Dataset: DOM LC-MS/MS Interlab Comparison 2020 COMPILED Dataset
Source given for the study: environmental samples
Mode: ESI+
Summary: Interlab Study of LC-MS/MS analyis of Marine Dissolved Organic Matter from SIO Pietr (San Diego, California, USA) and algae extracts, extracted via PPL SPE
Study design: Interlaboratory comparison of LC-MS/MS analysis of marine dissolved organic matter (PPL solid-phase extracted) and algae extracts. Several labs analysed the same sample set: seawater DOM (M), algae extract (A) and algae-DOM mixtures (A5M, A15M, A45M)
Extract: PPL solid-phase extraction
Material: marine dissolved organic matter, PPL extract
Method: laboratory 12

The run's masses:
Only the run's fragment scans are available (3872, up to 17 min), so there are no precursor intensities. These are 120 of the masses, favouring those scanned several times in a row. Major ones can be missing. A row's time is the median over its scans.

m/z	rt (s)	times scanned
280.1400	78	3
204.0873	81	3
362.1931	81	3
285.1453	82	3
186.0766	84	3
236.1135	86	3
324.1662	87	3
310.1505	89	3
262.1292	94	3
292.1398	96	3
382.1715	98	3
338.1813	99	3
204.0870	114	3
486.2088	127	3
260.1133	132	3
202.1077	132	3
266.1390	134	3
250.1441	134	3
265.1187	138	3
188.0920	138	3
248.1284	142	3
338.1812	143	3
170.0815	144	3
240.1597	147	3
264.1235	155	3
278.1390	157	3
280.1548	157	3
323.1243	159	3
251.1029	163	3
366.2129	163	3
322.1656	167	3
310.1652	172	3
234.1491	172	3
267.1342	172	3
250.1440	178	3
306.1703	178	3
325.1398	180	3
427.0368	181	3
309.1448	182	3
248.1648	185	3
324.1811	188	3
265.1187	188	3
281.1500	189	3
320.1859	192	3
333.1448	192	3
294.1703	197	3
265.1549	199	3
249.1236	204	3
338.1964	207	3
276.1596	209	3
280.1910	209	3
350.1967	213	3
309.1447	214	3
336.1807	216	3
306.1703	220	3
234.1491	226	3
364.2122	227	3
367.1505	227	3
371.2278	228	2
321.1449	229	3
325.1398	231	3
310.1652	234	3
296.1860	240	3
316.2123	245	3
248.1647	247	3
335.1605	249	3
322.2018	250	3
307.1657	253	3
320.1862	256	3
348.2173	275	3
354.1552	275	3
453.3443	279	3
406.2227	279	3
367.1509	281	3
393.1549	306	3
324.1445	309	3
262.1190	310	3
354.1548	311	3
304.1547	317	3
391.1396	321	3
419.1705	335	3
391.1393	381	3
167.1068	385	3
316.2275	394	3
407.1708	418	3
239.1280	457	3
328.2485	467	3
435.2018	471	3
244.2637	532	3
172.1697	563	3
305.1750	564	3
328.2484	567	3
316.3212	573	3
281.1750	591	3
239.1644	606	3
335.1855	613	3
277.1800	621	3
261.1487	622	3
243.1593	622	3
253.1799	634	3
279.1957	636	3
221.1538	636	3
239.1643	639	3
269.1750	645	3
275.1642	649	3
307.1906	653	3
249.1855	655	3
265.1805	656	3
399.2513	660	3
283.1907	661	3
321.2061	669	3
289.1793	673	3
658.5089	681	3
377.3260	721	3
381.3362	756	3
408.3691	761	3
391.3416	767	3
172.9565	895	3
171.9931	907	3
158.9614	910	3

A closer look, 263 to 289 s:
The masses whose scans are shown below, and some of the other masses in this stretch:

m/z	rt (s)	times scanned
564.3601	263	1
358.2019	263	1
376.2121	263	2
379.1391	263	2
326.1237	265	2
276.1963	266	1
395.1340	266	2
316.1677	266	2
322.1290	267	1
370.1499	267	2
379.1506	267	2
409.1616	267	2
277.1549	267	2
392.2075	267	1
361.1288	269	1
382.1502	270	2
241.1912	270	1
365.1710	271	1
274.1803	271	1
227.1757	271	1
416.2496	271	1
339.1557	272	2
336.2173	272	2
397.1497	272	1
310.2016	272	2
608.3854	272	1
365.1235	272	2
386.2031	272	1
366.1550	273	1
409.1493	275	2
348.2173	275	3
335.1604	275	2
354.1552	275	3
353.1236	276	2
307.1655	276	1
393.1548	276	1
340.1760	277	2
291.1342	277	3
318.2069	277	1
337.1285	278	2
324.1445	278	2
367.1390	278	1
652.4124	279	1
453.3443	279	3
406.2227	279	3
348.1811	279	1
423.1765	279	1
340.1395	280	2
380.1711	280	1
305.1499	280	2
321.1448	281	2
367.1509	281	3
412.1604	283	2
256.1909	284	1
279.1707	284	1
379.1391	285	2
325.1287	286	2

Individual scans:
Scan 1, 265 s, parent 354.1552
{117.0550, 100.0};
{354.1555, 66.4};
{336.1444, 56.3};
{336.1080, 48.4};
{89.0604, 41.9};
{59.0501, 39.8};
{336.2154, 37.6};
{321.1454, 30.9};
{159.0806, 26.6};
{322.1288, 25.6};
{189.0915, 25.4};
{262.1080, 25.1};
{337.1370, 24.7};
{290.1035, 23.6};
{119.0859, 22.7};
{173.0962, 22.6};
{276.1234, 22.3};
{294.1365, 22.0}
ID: Fragment formulas: 336.1444 C17H22NO6+, 117.0550 C5H9O3+, 89.0604 C4H9O2+, 59.0501 C3H7O+. Composition C17H24NO7+; not identified further.

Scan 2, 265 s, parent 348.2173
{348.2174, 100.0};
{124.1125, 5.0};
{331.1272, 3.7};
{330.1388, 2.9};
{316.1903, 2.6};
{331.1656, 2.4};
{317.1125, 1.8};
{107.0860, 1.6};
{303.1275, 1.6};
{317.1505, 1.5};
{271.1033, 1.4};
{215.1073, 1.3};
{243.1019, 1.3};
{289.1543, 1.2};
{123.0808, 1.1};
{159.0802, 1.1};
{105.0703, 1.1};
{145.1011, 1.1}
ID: Best ion formula, uncertain: C20H30NO4+.

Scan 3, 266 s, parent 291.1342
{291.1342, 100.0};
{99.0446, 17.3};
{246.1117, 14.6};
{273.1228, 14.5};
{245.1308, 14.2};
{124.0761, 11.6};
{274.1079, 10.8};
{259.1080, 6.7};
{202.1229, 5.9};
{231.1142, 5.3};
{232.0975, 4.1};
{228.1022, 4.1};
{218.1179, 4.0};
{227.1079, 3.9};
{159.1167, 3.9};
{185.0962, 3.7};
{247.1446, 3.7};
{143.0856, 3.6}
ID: Composition C15H19N2O4+; not identified further.

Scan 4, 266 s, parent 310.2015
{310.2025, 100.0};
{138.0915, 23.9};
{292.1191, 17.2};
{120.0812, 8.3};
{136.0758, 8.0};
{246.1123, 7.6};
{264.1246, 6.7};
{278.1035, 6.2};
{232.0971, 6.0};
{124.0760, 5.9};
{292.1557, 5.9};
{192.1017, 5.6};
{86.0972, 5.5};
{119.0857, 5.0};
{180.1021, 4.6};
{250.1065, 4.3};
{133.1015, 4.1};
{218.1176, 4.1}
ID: Composition C17H28NO4+; not identified further.

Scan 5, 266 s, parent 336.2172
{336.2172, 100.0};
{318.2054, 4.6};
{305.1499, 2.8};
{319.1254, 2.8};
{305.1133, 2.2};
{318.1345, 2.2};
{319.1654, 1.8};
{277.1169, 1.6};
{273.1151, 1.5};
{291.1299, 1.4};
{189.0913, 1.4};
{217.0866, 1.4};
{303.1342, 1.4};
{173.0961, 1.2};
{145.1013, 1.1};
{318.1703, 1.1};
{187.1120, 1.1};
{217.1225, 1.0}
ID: Assigned product ions: 189.0913 C12H13O2+, 173.0961 C12H13O+, 145.1013 C11H13+. Best ion formula, uncertain: C19H30NO4+.

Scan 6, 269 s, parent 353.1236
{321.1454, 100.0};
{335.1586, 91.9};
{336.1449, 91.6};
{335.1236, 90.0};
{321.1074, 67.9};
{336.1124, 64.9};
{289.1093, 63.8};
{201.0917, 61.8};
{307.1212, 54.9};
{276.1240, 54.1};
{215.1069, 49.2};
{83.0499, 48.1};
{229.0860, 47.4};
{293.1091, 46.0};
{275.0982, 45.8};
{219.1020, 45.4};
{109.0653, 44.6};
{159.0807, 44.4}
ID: Likely formula C17H20O8 ([M+H]+, ion C17H21O8+).

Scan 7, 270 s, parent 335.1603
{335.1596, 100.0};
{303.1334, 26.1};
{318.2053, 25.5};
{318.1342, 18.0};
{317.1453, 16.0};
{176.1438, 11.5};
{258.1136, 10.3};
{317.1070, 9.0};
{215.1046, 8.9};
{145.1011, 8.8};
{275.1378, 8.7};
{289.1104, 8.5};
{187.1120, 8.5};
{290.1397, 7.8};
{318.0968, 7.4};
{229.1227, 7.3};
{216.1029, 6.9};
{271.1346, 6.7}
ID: Best ion formula, uncertain: C17H23N2O5+. A better scan would help confirm this.

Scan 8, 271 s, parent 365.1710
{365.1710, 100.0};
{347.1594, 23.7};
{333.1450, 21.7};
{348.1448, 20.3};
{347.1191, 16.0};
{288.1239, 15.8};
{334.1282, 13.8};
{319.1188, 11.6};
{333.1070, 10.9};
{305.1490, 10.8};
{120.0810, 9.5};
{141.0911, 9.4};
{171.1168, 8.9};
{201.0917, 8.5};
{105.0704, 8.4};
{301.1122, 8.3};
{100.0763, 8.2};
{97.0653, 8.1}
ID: Best ion formula, uncertain: C18H25N2O6+. A better scan would help confirm this.

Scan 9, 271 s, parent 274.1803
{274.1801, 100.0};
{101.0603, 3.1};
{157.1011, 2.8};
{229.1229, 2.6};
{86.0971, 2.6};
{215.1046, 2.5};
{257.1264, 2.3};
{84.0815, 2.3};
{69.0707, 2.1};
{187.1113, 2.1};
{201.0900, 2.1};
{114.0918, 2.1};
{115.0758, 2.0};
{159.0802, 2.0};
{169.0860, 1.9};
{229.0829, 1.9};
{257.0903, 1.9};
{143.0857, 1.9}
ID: Composition C17H24NO2+; not identified further.

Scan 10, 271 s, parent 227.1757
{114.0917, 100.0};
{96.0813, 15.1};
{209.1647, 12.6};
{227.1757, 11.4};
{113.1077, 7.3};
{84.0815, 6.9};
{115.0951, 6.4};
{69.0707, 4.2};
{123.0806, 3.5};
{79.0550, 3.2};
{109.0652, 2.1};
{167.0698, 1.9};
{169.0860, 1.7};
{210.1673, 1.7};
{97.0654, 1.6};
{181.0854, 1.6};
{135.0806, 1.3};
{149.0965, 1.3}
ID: Composition C12H23N2O2+; not identified further.

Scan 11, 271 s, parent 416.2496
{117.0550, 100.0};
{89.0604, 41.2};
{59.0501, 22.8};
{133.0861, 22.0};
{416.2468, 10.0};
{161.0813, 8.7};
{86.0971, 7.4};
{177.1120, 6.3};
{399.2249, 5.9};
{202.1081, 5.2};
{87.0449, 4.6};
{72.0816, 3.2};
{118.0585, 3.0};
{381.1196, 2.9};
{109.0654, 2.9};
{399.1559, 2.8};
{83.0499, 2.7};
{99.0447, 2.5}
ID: Assigned product ions: 399.2249 C17H35O10+, 177.1120 C8H17O4+, 161.0813 C7H13O4+, 117.0550 C5H9O3+, 89.0604 C4H9O2+, 59.0501 C3H7O+. [M+NH4]+ of C17H34O10; best candidate, uncertain: COC(=O)COCCOCCOCCOCCOCCOCCOCCO.
Possible structures for C17H34O10 [M+NH4]+ (probability):
- COC(=O)COCCOCCOCCOCCOCCOCCOCCO, p=67%
- O=C(O)CCOCCOCCOCCOCCOCCOCCOCCO, p=4%
- not listed, p=29%

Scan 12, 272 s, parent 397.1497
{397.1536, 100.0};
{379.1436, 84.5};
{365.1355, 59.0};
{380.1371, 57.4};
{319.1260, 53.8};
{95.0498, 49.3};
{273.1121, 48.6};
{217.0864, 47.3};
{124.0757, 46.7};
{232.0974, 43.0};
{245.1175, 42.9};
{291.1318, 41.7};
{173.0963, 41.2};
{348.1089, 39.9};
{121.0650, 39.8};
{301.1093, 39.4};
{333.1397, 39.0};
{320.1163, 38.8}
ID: Likely formula C19H24O9 ([M+H]+, ion C19H25O9+).
Possible structures for C19H24O9 [M+H]+ (probability):
- Hirsutolide, CC(=O)OCC1=C2C(=CC3(C)CCC(O)(O3)C(C)(O)CC2OC(C)=O)OC1=O, p=37%
- CC(=O)OC1C(=O)C(C)=CC2OC3C(O)C(OC(C)=O)C(C)(C34CO4)C21CO, p=9%
- CC1=CC2OC3C(OC(=O)CCC(=O)O)CC(C)(C34CO4)C2(CO)C(O)C1=O, p=6%
- not listed, p=48%

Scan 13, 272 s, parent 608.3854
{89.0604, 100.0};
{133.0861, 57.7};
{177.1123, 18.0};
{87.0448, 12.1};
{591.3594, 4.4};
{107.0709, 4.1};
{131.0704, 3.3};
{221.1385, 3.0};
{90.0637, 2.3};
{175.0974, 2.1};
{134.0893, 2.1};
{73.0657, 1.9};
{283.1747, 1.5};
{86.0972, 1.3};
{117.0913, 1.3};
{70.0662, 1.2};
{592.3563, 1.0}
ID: [M+NH4]+ of C26H54O14. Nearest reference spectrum HO-PEG13-OH, OCCOCCOCCOCCOCCOCCOCCOCCOCCOCCOCCOCCOCCO; the fit is partial, so an isomer is as likely.

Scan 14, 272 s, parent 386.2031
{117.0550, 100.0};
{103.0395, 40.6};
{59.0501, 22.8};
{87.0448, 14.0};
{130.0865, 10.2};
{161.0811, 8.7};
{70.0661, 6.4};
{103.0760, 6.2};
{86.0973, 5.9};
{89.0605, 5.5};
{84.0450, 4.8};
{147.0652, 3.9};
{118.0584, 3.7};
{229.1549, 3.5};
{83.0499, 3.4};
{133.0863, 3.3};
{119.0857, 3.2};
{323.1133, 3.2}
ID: Fragments: 117.0550 C5H9O3+, 103.0395 C4H7O3+. Likely formula C15H28O10 ([M+NH4]+, ion C15H32NO10+).
Possible structures for C15H28O10 [M+NH4]+ (probability):
- COC(=O)COCCOCCOCCOCCOCCOCC(=O)O, p=20%
- not listed, p=80%

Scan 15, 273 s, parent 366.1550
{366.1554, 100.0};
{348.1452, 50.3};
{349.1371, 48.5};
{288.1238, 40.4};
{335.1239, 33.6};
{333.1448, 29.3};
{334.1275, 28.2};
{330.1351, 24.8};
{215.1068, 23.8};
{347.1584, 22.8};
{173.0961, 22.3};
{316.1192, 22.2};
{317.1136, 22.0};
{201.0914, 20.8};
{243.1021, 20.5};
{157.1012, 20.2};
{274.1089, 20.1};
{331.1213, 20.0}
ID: Likely formula C18H23NO7 ([M+H]+, ion C18H24NO7+).

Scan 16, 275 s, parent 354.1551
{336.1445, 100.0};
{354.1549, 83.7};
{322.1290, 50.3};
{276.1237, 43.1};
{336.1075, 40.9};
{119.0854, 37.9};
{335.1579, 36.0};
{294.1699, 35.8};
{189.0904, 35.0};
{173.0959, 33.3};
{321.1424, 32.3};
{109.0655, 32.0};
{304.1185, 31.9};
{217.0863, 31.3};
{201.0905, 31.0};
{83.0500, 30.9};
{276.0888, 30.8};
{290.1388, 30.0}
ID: Assigned product ions: 336.1445 C17H22NO6+, 322.1290 C16H20NO6+, 276.1237 C15H18NO4+, 173.0959 C12H13O+, 119.0854 C9H11+, 109.0655 C7H9O+. Composition C17H24NO7+; not identified further.

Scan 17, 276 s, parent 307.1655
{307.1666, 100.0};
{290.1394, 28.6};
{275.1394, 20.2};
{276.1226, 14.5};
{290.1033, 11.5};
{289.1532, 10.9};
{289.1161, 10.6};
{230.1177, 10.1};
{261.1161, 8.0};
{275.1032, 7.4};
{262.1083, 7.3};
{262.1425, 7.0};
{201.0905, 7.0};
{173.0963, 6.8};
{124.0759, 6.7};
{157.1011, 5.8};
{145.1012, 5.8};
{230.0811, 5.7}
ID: Composition C16H23N2O4+; not identified further.

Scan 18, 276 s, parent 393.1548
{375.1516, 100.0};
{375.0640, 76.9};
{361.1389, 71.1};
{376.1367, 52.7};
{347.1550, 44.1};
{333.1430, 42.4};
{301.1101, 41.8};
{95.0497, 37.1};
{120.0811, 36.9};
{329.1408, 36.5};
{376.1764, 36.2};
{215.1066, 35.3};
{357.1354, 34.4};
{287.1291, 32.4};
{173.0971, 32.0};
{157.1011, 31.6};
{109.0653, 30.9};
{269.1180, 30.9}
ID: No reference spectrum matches. Formula: undetermined. Precursor loses 2 H2O to 357.1354, CH2O2 + H2O to 329.1408. Fragments with one fitting formula: 157.1011 C12H13+, 120.0811 C8H10N+, 109.0653 C7H9O+, 95.0497 C6H7O+.

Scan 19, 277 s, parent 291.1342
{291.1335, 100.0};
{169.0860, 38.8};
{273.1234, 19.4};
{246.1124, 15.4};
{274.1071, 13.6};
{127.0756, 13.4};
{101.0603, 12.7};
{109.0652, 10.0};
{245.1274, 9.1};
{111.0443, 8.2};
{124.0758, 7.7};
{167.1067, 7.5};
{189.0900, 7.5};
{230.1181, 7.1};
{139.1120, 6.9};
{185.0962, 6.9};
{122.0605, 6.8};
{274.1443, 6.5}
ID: Composition C15H19N2O4+; not identified further.

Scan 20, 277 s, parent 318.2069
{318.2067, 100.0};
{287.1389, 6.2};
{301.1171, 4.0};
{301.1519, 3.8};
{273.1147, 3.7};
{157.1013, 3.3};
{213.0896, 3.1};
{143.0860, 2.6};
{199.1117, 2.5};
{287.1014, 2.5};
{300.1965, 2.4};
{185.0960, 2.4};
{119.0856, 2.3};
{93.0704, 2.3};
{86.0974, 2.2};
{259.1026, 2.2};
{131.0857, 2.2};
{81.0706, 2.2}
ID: Peaks explained: 300.1965 C19H26NO2+, 199.1117 C14H15O+, 185.0960 C13H13O+, 157.1013 C12H13+, 143.0860 C11H11+, 119.0856 C9H11+. Best ion formula, uncertain: C19H28NO3+.

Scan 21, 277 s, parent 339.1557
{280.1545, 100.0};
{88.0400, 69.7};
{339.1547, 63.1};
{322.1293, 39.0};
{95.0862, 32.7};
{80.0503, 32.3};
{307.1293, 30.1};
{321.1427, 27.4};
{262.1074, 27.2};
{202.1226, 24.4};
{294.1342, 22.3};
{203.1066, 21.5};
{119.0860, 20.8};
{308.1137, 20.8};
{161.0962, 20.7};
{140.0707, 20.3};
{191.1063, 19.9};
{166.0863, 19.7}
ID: Assigned ions: 280.1545 C15H22NO4+, 88.0400 C3H6NO2+. Best ion formula, uncertain: C16H23N2O6+.

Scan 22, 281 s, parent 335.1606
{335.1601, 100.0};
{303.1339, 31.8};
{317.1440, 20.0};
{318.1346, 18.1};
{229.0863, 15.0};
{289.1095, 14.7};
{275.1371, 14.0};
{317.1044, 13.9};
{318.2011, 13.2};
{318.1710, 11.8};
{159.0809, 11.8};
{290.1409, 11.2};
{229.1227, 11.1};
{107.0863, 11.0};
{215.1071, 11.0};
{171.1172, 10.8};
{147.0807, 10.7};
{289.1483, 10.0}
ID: Best ion formula, uncertain: C17H23N2O5+.

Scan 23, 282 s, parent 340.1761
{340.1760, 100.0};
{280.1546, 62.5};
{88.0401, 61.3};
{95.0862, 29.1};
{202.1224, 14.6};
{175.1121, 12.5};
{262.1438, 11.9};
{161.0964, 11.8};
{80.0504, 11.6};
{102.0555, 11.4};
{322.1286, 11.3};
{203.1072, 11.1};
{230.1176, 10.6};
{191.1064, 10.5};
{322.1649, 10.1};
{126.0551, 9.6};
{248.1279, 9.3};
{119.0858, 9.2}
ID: Likely formula C17H25NO6 ([M+H]+, ion C17H26NO6+).

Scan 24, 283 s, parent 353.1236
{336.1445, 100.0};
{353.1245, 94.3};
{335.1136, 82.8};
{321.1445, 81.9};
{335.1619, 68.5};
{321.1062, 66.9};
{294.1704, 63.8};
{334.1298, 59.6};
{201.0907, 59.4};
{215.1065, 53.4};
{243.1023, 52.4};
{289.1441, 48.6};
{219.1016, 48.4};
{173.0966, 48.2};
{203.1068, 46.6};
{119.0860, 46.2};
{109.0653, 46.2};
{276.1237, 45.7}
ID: Assigned product ions: 335.1136 C17H19O7+, 201.0907 C13H13O2+. Likely formula C17H20O8 ([M+H]+, ion C17H21O8+).

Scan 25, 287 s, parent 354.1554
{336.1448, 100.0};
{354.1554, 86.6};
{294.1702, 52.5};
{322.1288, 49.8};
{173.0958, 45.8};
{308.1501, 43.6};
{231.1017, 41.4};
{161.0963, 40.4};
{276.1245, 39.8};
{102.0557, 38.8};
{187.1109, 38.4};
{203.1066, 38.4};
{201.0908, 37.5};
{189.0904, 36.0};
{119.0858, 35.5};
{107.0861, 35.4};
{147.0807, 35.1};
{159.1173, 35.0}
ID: Fragment formulas: 336.1448 C17H22NO6+, 322.1288 C16H20NO6+, 308.1501 C16H22NO5+, 173.0958 C12H13O+. Composition C17H24NO7+; not identified further.

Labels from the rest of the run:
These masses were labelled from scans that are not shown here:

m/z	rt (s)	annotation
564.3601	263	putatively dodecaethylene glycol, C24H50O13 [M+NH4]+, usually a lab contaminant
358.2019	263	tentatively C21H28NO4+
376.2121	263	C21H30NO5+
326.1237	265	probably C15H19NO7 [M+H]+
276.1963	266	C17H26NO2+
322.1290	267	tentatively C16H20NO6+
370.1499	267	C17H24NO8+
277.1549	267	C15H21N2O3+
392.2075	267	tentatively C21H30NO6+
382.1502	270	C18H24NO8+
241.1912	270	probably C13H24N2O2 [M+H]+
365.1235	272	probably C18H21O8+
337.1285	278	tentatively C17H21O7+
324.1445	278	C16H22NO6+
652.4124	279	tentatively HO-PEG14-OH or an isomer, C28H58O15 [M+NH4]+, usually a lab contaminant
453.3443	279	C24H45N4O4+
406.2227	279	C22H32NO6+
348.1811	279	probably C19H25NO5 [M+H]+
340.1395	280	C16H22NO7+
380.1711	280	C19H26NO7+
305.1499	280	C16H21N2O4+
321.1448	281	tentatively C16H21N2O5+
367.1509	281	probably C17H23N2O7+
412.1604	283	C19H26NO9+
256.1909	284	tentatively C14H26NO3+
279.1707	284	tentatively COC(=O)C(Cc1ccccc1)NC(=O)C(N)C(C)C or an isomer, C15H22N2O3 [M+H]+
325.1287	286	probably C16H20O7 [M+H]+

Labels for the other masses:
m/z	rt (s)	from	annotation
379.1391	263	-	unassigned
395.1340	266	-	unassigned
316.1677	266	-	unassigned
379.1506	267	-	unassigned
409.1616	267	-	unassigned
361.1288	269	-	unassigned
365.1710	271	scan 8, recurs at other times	tentatively C18H25N2O6+ (perhaps background, or a peak's tail)
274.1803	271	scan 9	C17H24NO2+
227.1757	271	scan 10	C12H23N2O2+
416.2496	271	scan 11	tentatively COC(=O)COCCOCCOCCOCCOCCOCCOCCO, C17H34O10 [M+NH4]+, usually a lab contaminant
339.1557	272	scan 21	tentatively C16H23N2O6+
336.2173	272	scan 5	tentatively C19H30NO4+
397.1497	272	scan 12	probably C19H24O9 [M+H]+
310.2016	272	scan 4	C17H28NO4+
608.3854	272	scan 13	tentatively HO-PEG13-OH or an isomer, C26H54O14 [M+NH4]+, usually a lab contaminant
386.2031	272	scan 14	probably C15H28O10 [M+NH4]+
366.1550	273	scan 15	probably C18H23NO7 [M+H]+
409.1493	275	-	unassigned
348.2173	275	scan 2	tentatively C20H30NO4+
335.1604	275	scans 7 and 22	tentatively C17H23N2O5+
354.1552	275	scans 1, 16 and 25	C17H24NO7+
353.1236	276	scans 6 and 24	probably C17H20O8 [M+H]+
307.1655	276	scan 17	C16H23N2O4+
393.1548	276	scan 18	unassigned
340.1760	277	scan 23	probably C17H25NO6 [M+H]+
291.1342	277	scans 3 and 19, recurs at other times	C15H19N2O4+ (perhaps background, or a peak's tail)
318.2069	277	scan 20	tentatively C19H28NO3+
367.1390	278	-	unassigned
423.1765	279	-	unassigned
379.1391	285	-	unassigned